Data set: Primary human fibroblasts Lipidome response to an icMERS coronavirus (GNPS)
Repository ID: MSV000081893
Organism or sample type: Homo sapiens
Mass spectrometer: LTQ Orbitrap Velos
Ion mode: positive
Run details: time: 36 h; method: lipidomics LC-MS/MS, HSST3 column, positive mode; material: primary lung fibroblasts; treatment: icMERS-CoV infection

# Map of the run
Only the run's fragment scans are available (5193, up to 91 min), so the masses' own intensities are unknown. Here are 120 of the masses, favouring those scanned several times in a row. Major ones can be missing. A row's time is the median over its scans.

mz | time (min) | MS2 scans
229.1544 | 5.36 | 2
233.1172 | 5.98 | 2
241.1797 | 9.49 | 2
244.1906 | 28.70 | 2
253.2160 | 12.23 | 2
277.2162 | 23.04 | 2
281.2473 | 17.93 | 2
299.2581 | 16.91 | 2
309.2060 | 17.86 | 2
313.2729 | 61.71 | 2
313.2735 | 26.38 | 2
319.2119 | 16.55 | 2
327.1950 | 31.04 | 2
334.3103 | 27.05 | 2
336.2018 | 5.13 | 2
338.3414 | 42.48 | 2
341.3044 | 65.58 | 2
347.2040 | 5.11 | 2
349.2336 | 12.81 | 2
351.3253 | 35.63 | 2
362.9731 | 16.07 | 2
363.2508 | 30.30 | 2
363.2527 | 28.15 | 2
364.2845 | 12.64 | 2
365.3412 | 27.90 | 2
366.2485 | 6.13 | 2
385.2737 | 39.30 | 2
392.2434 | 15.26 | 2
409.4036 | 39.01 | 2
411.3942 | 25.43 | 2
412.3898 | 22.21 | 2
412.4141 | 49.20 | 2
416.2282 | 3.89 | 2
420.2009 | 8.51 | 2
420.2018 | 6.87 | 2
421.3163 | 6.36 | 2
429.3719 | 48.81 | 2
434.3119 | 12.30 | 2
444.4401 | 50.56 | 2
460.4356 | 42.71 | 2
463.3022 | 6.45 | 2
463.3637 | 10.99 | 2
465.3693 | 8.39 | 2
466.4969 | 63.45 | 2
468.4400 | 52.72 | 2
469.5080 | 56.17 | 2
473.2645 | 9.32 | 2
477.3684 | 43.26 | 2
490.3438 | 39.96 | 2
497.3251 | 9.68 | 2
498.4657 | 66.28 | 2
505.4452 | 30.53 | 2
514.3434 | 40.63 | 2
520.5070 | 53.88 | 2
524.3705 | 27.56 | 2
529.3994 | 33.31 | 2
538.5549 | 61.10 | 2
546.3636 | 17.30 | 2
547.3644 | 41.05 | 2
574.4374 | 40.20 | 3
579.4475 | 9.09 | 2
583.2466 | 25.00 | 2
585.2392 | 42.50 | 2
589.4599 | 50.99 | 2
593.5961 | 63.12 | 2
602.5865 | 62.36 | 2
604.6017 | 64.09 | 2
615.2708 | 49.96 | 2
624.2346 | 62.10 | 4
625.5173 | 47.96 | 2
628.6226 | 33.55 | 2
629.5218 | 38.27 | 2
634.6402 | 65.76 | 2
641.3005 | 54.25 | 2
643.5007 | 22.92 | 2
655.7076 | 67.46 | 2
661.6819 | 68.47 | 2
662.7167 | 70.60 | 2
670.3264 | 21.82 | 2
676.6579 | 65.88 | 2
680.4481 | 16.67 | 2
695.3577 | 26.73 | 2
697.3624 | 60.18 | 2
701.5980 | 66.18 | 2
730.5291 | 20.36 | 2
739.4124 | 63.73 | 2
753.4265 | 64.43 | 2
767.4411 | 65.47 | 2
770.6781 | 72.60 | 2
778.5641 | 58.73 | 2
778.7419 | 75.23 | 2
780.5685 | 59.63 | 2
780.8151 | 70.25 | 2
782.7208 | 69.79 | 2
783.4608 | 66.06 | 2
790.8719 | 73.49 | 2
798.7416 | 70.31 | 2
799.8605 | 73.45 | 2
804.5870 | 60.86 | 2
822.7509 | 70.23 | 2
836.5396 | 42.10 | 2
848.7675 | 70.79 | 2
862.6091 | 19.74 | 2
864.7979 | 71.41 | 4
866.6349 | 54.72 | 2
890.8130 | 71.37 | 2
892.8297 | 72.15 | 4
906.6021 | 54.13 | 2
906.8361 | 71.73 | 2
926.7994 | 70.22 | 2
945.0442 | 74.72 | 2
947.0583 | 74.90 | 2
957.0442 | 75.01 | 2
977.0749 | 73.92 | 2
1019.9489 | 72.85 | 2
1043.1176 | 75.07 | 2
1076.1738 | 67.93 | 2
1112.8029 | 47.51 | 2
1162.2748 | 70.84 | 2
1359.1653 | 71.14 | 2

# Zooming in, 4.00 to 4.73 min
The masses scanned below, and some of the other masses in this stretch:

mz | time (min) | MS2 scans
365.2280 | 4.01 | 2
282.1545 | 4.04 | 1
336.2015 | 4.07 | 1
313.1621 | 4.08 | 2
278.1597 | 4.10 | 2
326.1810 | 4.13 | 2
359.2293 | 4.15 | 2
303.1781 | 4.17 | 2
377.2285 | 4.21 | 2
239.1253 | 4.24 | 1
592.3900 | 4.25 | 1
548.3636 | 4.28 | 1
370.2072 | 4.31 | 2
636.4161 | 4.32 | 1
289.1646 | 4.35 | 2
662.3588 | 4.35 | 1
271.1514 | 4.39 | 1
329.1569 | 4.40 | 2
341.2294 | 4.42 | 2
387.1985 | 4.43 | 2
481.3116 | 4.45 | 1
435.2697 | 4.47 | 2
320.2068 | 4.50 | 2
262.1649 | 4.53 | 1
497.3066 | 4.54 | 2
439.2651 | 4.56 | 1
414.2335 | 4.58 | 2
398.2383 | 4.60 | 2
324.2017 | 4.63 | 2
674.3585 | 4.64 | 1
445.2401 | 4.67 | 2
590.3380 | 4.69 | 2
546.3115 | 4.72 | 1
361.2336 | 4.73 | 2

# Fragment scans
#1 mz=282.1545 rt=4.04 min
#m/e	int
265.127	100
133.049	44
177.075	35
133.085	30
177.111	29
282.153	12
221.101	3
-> [M+NH4]+ of C11H20O7; best candidate, uncertain: 1,3,6,9,12,15-hexaoxacycloheptadecan-2-one, O=C1OCCOCCOCCOCCOCCO1. Class: Organic carbonic acids and derivatives.
Peak assignments:
- 133.049 C5H9O4+
- 133.085 C6H13O3+
- 177.075 C7H13O5+
- 177.111 C8H17O4+
- 265.127 C11H21O7+ (NH3 lost)
- 282.153 precursor
Candidates for C11H20O7 [M+NH4]+, with the chance of each:
- 1,3,6,9,12,15-hexaoxacycloheptadecan-2-one, O=C1OCCOCCOCCOCCOCCO1 0.69
- 1,3,6,9,12,15-hexaoxacycloheptadecan-4-one, O=C1COCCOCCOCCOCCOCO1 0.03
- none of these 0.28

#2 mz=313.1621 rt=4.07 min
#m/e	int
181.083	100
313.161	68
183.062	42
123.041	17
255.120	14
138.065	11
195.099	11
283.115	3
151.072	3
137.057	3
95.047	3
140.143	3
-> Ion C14H26NaO6+, likely [M+Na]+ of C14H26O6; structure open.
Peak assignments:
- 123.041 C5H8NaO2+
- 181.083 C8H14NaO3+
- 183.062 C7H12NaO4+
- 195.099 C9H16NaO3+
- 255.120 C11H20NaO5+ (C3H6O lost)
- 313.161 precursor

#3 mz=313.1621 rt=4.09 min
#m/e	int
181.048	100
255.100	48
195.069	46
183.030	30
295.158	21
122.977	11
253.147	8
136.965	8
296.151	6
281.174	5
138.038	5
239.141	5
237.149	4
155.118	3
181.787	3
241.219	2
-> Ion formula probably C14H26NaO6+. A better scan would help confirm this. Some main peaks are unassigned, so the spectrum may be mixed.

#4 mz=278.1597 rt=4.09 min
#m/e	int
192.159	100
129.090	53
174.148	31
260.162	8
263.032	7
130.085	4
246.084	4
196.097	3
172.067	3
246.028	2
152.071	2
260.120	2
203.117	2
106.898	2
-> Neutral losses: C3H2O3 to 192.159. Ranked ion formulas (unconfirmed): C12H24NO6+ 0.71. If C12H24NO6+: fragment formulas: 192.159 C9H22NO3+, 174.148 C9H20NO2+, 129.090 C7H13O2+.

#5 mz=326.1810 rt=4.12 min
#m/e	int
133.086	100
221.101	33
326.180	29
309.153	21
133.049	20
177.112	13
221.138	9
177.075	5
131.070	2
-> [M+NH4]+ of C13H24O8; best candidate, uncertain: 1,3,6,9,12,15,18-heptaoxacycloicosan-2-one, O=C1OCCOCCOCCOCCOCCOCCO1.
Peak assignments:
- 133.049 C5H9O4+
- 133.086 C6H13O3+
- 177.075 C7H13O5+
- 177.112 C8H17O4+
- 221.101 C9H17O6+
- 221.138 C10H21O5+
- 309.153 C13H25O8+ (NH3 lost)
- 326.180 precursor
Candidates for C13H24O8 [M+NH4]+, with the chance of each:
- 1,3,6,9,12,15,18-heptaoxacycloicosan-2-one, O=C1OCCOCCOCCOCCOCCOCCO1 0.70
- 1,4,7,10,13,16-hexaoxacyclooctadecane-2-carboxylic acid, O=C(O)C1COCCOCCOCCOCCOCCO1 0.05
- none of these 0.25

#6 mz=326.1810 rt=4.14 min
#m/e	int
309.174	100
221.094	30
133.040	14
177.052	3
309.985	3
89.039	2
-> Ion formula C13H28NO8+; adduct and structure open. A better scan would help confirm this. Some main peaks are unassigned, so the spectrum may be mixed.

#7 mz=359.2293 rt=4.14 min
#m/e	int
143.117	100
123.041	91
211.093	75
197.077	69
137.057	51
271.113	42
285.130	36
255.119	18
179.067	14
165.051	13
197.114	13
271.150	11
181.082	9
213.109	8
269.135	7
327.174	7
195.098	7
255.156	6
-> Unknown.

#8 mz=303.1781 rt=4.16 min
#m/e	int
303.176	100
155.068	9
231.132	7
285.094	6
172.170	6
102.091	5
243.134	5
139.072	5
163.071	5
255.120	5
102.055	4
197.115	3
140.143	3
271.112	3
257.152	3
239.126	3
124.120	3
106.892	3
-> Fragments with one fitting formula: 172.170 C10H22NO+, 140.143 C9H18N+, 102.055 C4H8NO2+.

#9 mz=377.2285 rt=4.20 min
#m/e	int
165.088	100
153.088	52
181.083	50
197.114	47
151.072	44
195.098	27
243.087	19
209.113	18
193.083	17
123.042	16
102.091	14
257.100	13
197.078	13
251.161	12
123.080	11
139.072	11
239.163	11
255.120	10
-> Unknown.

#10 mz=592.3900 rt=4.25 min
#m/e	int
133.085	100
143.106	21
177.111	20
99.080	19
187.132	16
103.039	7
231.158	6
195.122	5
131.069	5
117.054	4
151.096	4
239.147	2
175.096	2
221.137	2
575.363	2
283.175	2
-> Ion formula probably C26H58NO13+.
Peak assignments:
- 99.080 C6H11O+
- 103.039 C4H7O3+
- 131.069 C6H11O3+
- 133.085 C6H13O3+
- 143.106 C8H15O2+
- 177.111 C8H17O4+
- 187.132 C10H19O3+
- 195.122 C8H19O5+
- 231.158 C12H23O4+
Candidates for C26H54O13 [M+NH4]+, with the chance of each:
- OCCOCCOCCOCCOCCOCCCCOCCOCCOCCOCCOCCOCCO 0.15
- none of these 0.85

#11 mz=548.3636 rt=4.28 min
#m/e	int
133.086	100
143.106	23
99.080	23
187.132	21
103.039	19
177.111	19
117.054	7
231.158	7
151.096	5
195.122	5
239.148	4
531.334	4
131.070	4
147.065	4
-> Ion C24H54NO12+, likely [M+NH4]+ of C24H50O12; structure open. Class: Organooxygen compounds.
Peak assignments:
- 99.080 C6H11O+
- 103.039 C4H7O3+
- 117.054 C5H9O3+
- 133.086 C6H13O3+
- 143.106 C8H15O2+
- 151.096 C6H15O4+
- 177.111 C8H17O4+
- 187.132 C10H19O3+
- 195.122 C8H19O5+
- 231.158 C12H23O4+
- 239.148 C10H23O6+

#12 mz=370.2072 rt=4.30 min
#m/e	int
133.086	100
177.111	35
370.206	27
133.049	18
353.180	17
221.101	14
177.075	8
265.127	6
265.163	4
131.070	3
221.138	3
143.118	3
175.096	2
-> Neutral losses: NH3 to 353.180. Ranked ion formulas (unconfirmed): C15H32NO9+ 0.57. If right, neutral C15H28O9, [M+NH4]+. If C15H32NO9+: assigned product ions: 353.180 C15H29O9+, 265.127 C11H21O7+, 221.101 C9H17O6+, 177.111 C8H17O4+, 177.075 C7H13O5+, 133.086 C6H13O3+, 133.049 C5H9O4+.

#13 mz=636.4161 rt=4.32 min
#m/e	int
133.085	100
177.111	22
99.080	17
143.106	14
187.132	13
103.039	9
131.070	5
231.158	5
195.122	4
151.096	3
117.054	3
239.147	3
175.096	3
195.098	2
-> Ion formula probably C28H62NO14+.
Peak assignments:
- 99.080 C6H11O+
- 103.039 C4H7O3+
- 131.070 C6H11O3+
- 133.085 C6H13O3+
- 143.106 C8H15O2+
- 177.111 C8H17O4+
- 187.132 C10H19O3+
- 231.158 C12H23O4+
Candidates for C28H58O14 [M+NH4]+, with the chance of each:
- OCCOCCOCCOCCOCCOCCOCCCCOCCOCCOCCOCCOCCOCCO (in silico) 0.08
- OCCOCCOCCOCCOCCOCCCCOCCOCCOCCOCCOCCOCCOCCO (in silico) 0.03
- none of these 0.89

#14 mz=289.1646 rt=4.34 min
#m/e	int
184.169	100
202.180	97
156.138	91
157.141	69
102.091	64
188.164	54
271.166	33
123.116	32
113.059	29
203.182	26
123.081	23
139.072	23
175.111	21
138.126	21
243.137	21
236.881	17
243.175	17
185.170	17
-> Fragments with one fitting formula: 123.116 C9H15+.

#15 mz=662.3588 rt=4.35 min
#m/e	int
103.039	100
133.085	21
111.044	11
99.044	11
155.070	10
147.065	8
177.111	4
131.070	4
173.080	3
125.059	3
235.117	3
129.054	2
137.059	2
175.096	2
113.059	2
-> Ion C28H56NO16+, likely [M+NH4]+ of C28H52O16; structure open.
Peak assignments:
- 99.044 C5H7O2+
- 103.039 C4H7O3+
- 111.044 C6H7O2+
- 133.085 C6H13O3+
- 147.065 C6H11O4+
- 155.070 C8H11O3+
Candidates for C28H52O16 [M+NH4]+, with the chance of each:
- O=C(O)CCCCC(=O)OCCOCCOCCOCCOCCOCCOCCOCCOCCOCCOCC(=O)O 0.10
- none of these 0.90

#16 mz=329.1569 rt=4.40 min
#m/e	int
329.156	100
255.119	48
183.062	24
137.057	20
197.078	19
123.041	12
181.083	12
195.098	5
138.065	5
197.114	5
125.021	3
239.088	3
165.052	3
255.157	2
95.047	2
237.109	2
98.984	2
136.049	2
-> Neutral losses: C5H8O4 to 197.114. Ranked ion formulas (unconfirmed): C14H26NaO7+ 0.14.

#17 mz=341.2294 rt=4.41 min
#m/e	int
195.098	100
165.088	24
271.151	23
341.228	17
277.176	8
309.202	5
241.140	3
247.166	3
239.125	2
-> No confident match or formula.

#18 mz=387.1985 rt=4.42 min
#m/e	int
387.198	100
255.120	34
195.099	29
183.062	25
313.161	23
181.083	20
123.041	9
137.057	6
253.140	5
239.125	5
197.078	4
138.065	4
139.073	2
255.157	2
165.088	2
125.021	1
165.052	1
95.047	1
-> Ion C17H32NaO8+, likely [M+Na]+ of C17H32O8; structure open.
Peak assignments:
- 123.041 C5H8NaO2+
- 125.021 C4H6NaO3+
- 137.057 C6H10NaO2+
- 139.073 C6H12NaO2+
- 165.052 C7H10NaO3+
- 165.088 C8H14NaO2+
- 181.083 C8H14NaO3+
- 183.062 C7H12NaO4+
- 195.099 C9H16NaO3+
- 197.078 C8H14NaO4+
- 239.125 C11H20NaO4+
- 253.140 C12H22NaO4+
- 255.120 C11H20NaO5+
- 255.157 C12H24NaO4+
- 387.198 precursor

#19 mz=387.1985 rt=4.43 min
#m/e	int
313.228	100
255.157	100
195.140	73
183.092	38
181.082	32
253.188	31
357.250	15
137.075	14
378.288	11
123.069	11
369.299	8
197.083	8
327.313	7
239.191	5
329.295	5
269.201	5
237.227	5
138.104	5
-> Ion formula probably C17H32NaO8+. A better scan would help confirm this. Some main peaks are unassigned, so the spectrum may be mixed.

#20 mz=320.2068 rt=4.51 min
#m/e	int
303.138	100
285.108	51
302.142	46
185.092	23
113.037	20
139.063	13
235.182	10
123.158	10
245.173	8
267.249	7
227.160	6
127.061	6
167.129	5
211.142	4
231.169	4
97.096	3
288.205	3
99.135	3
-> Ion formula C15H30NO6+; adduct and structure open. A better scan would help confirm this. Some main peaks are unassigned, so the spectrum may be mixed.

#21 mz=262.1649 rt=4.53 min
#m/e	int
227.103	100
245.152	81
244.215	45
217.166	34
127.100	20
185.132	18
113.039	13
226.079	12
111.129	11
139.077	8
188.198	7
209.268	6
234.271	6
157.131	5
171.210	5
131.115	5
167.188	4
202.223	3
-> Not annotated.

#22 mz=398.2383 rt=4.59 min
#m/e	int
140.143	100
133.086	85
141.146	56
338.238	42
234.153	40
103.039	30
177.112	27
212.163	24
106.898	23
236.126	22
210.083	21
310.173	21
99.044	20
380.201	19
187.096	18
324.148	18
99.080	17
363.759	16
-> Ion formula probably C17H36NO9+. This ion alone may not settle the call.
Peak assignments:
- 99.044 C5H7O2+
- 99.080 C6H11O+
- 103.039 C4H7O3+
- 133.086 C6H13O3+
- 177.112 C8H17O4+
- 187.096 C9H15O4+
- 212.163 C12H22NO2+

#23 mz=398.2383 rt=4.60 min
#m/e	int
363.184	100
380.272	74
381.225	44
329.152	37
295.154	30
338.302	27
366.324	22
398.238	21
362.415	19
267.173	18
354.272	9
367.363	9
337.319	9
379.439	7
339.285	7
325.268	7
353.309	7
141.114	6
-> Ion formula probably C17H36NO9+. This ion alone may not settle the call. Some main peaks are unassigned, so the spectrum may be mixed.

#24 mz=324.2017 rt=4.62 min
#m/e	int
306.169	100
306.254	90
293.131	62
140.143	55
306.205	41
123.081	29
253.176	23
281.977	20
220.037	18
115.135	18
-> Fragments with one fitting formula: 140.143 C9H18N+, 123.081 C8H11O+.

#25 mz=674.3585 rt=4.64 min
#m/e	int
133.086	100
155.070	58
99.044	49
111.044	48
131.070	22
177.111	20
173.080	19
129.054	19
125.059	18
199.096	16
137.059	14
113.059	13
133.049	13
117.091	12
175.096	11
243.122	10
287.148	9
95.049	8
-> Ion C29H56NO16+, likely [M+NH4]+ of C29H52O16; structure open.
Peak assignments:
- 95.049 C6H7O+
- 99.044 C5H7O2+
- 111.044 C6H7O2+
- 113.059 C6H9O2+
- 117.091 C6H13O2+
- 125.059 C7H9O2+
- 129.054 C6H9O3+
- 131.070 C6H11O3+
- 133.049 C5H9O4+
- 133.086 C6H13O3+
- 137.059 C8H9O2+
- 155.070 C8H11O3+
- 173.080 C8H13O4+
- 175.096 C8H15O4+
- 177.111 C8H17O4+
- 199.096 C10H15O4+
- 243.122 C12H19O5+
- 287.148 C14H23O6+

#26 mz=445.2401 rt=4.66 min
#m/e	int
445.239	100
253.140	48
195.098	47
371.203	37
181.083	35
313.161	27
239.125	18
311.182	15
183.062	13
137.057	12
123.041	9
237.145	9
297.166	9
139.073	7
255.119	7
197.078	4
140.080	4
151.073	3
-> Ion formula probably C20H38NaO9+.
Peak assignments:
- 123.041 C5H8NaO2+
- 137.057 C6H10NaO2+
- 139.073 C6H12NaO2+
- 151.073 C7H12NaO2+
- 181.083 C8H14NaO3+
- 183.062 C7H12NaO4+
- 195.098 C9H16NaO3+
- 197.078 C8H14NaO4+
- 237.145 C12H22NaO3+
- 239.125 C11H20NaO4+
- 253.140 C12H22NaO4+
- 255.119 C11H20NaO5+
- 297.166 C14H26NaO5+
- 311.182 C15H28NaO5+
- 313.161 C14H26NaO6+
- 445.239 precursor

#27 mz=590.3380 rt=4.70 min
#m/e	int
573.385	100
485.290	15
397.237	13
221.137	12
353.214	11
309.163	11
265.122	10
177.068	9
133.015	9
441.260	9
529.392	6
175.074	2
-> Ion formula C25H52NO14+; adduct and structure open. A better scan would help confirm this. Some main peaks are unassigned, so the spectrum may be mixed.

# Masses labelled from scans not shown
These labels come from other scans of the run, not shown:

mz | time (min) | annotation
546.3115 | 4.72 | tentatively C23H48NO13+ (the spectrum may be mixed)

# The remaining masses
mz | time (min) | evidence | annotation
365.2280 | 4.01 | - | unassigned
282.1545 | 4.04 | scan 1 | tentatively 1,3,6,9,12,15-hexaoxacycloheptadecan-2-one, C11H20O7 [M+NH4]+, usually a lab contaminant
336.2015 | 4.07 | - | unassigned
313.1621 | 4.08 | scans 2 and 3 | probably C14H26O6 [M+Na]+
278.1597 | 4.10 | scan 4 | unassigned
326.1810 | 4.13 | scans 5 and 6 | tentatively 1,3,6,9,12,15,18-heptaoxacycloicosan-2-one, C13H24O8 [M+NH4]+, usually a lab contaminant
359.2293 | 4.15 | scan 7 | unassigned
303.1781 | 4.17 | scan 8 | unassigned
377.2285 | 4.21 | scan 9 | unassigned
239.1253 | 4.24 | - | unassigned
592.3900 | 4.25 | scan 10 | tentatively C26H58NO13+
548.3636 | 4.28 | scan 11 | probably C24H50O12 [M+NH4]+
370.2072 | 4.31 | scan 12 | unassigned
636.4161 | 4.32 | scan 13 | tentatively C28H62NO14+
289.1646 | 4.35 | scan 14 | unassigned
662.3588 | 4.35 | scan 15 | probably C28H52O16 [M+NH4]+
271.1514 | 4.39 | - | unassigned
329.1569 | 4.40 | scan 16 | unassigned
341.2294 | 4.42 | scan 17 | unassigned
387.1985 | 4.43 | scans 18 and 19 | probably C17H32O8 [M+Na]+
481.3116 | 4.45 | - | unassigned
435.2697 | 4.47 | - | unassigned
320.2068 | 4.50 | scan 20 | probably C15H30NO6+ (the spectrum may be mixed)
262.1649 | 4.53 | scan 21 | unassigned
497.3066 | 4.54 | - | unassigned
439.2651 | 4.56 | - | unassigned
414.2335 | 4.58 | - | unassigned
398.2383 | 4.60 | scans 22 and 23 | tentatively C17H36NO9+
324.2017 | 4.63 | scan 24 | unassigned
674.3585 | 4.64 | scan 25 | probably C29H52O16 [M+NH4]+
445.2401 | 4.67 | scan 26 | tentatively C20H38NaO9+
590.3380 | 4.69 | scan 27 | probably C25H52NO14+ (the spectrum may be mixed)
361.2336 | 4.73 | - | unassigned